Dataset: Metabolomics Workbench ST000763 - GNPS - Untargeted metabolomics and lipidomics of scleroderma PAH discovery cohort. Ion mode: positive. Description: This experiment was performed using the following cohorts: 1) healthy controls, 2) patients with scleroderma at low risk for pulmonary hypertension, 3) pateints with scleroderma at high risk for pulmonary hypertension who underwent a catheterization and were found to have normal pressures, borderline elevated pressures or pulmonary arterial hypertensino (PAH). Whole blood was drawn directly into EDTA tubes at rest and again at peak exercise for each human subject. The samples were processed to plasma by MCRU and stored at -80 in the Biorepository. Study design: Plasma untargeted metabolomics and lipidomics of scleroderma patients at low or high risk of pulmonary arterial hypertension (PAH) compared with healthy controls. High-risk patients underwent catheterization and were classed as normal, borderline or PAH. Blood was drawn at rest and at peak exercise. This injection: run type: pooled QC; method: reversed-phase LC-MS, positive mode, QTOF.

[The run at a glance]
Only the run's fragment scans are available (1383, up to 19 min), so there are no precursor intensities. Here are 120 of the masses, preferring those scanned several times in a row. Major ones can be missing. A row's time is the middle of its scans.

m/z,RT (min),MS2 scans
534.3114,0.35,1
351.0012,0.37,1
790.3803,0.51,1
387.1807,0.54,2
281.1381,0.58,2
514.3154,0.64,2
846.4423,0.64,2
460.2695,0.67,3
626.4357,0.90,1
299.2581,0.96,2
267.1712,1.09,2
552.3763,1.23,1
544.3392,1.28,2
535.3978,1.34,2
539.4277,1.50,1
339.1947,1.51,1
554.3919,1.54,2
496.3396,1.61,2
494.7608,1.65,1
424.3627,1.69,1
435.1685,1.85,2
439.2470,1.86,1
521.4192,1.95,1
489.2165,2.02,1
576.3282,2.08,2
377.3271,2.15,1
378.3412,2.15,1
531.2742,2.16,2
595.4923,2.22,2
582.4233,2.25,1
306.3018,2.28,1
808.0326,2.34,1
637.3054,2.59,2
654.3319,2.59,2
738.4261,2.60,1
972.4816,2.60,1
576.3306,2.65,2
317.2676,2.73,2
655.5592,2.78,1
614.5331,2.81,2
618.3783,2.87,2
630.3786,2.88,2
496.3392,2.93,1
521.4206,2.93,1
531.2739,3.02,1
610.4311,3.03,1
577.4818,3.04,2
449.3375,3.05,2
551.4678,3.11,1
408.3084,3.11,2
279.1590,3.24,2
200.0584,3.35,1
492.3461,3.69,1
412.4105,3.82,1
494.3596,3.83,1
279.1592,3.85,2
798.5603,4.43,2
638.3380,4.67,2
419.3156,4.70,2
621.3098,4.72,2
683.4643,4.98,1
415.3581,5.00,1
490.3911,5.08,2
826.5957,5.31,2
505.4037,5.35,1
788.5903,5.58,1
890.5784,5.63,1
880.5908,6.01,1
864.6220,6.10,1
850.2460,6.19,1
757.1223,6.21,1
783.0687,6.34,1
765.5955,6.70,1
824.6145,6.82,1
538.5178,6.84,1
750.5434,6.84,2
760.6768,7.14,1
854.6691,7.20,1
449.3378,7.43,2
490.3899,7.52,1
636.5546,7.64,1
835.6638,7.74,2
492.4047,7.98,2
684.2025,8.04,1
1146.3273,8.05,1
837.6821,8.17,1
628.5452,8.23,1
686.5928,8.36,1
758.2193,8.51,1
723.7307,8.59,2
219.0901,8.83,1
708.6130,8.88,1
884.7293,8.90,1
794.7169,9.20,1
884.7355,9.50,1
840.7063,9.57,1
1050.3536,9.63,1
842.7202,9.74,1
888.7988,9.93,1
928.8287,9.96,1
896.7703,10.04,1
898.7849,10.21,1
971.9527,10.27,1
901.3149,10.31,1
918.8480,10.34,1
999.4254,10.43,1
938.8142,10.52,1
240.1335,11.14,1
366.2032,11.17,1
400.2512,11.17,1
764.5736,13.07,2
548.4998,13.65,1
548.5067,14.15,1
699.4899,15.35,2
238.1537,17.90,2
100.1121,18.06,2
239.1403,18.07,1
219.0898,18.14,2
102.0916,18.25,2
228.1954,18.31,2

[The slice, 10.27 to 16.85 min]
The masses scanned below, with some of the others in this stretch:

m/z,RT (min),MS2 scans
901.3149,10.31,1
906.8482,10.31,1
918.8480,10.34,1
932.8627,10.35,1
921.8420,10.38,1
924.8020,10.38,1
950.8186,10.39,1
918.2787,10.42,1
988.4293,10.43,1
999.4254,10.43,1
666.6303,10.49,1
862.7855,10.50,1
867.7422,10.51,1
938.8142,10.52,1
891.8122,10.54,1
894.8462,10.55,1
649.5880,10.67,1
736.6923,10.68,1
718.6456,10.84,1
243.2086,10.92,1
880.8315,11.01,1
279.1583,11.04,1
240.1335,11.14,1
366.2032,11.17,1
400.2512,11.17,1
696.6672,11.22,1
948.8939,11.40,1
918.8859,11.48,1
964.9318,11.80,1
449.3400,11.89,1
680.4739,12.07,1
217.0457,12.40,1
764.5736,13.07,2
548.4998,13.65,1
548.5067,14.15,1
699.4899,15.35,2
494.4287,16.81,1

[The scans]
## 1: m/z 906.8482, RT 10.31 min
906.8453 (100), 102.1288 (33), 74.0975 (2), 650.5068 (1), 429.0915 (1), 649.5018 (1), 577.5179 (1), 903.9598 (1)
Tentative composition C57H112NO6+. (p = 0.84) Likely class: Glycerolipids.

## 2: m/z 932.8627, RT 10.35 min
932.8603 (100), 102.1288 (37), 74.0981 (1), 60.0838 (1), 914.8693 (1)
Tentative composition C59H114NO6+. A better scan would help confirm this. (p = 0.79)

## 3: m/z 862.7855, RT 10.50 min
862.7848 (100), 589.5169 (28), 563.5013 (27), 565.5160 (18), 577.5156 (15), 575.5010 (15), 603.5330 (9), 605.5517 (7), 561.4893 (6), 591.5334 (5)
[M+NH4]+ of TG 51:2, C54H100O6 (rule-based lipid annotation).
Peak assignments: 561.4893 = C36H65O4+; 563.5013 = C36H67O4+; 575.5010 = C37H67O4+; 589.5169 = C38H69O4+; 591.5334 = C38H71O4+; 603.5330 = C39H71O4+; 605.5517 = C39H73O4+; 862.7848 = C54H104NO6+ (precursor)

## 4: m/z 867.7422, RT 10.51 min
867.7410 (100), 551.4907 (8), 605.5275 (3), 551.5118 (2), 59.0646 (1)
Appears at about the same time as scan 3, and the two masses fit one molecule, C54H100O6, as [M+NH4]+ there and [M+Na]+ here. From this scan alone: Tentative composition C56H99O6+. A better scan would help confirm this.

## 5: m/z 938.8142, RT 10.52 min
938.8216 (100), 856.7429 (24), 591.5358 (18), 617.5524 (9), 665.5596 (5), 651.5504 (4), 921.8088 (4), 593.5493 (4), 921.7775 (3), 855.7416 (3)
Tentative composition C60H108NO6+. (p = 0.59).
Peak assignments: 591.5358 = C38H71O4+; 593.5493 = C38H73O4+; 617.5524 = C40H73O4+; 665.5596 = C40H75NO6+•; 855.7416 = C55H99O6+; 856.7429 = C54H98NO6+; 938.8216 = C60H108NO6+ (precursor)

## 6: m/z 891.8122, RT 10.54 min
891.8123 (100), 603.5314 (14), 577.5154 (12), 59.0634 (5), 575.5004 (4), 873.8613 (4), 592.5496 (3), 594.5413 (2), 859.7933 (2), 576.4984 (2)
Tentative composition C55H107N2O6+. A better scan would help confirm this. (p = 0.75).
Peak assignments: 575.5004 = C32H67N2O6+; 576.4984 = C36H66NO4+; 577.5154 = C32H69N2O6+; 603.5314 = C34H71N2O6+; 891.8123 = C55H107N2O6+ (precursor)

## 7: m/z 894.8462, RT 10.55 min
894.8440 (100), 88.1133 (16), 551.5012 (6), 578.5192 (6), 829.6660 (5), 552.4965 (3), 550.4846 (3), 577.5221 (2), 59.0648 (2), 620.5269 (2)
Tentative composition C56H112NO6+. A better scan would help confirm this.

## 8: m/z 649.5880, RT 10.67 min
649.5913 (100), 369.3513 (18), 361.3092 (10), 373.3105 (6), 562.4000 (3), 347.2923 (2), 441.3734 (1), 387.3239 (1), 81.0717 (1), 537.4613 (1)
A weak lead: CE 18:2, C45H76O2, [M+H]+. (p = 0.56).
Peak assignments: 361.3092 = C24H41O2+; 369.3513 = C27H45+; 373.3105 = C25H41O2+; 441.3734 = C30H49O2+; 649.5913 = C45H77O2+ (precursor)

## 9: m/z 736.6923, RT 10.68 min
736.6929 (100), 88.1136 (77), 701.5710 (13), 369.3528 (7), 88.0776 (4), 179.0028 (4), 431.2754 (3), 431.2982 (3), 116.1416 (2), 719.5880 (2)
Tentative composition C50H90NO2+. A better scan would help confirm this.

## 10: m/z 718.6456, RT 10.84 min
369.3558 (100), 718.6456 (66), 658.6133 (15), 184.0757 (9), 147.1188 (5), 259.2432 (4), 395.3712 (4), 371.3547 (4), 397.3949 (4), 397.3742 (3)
Tentative composition C49H84NO2+. A better scan would help confirm this. Some main peaks are unassigned, so the spectrum may be mixed.

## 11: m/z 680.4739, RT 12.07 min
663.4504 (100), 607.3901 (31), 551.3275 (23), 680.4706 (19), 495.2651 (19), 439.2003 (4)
Composition C42H67NO4P+; not identified further.

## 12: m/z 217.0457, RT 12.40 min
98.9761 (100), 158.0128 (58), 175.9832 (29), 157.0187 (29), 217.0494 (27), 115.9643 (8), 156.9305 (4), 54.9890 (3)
Reads as calcium adduct ion (CaC4H14N2O4Na+). (p = 0.58)

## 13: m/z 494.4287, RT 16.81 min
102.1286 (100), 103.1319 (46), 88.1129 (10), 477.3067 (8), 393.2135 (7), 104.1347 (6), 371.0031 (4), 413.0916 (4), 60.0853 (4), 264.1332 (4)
Fragments with one fitting formula: 102.1286 C6H16N+, 88.1129 C5H14N+. Formula: undetermined. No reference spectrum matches.

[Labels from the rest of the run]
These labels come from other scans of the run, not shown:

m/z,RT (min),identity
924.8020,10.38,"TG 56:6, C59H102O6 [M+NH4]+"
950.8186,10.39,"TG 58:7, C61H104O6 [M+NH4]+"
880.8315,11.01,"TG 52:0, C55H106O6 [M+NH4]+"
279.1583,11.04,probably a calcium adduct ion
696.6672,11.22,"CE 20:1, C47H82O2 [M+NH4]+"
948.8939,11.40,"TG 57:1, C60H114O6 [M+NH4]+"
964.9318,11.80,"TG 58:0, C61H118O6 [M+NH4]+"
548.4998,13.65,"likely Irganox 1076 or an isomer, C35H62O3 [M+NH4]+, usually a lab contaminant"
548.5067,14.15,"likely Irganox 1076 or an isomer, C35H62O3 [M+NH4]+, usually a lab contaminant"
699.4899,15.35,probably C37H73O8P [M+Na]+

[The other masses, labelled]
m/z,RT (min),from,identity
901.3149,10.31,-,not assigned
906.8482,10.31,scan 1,tentatively C57H112NO6+
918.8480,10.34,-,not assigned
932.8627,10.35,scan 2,tentatively C59H114NO6+
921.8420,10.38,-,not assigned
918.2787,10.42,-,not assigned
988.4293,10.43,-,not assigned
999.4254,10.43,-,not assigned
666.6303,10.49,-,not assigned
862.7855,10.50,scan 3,"TG 51:2, C54H100O6 [M+NH4]+"
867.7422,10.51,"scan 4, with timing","tentatively C56H99O6+, though it may just be [M+Na]+ of the molecule that gives 862.7855 (TG 51:2)"
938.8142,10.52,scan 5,tentatively C60H108NO6+
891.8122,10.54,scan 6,tentatively C55H107N2O6+
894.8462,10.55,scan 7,tentatively C56H112NO6+
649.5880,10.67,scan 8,"tentatively CE 18:2, C45H76O2 [M+H]+"
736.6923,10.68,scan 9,tentatively C50H90NO2+
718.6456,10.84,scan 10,tentatively C49H84NO2+ (the spectrum may be mixed)
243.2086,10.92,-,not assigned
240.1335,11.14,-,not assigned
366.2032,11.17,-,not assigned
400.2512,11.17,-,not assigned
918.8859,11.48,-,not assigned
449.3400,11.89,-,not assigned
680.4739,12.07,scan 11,probably C42H67NO4P+
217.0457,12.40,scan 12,probably a calcium adduct ion
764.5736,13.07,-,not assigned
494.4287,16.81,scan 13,not assigned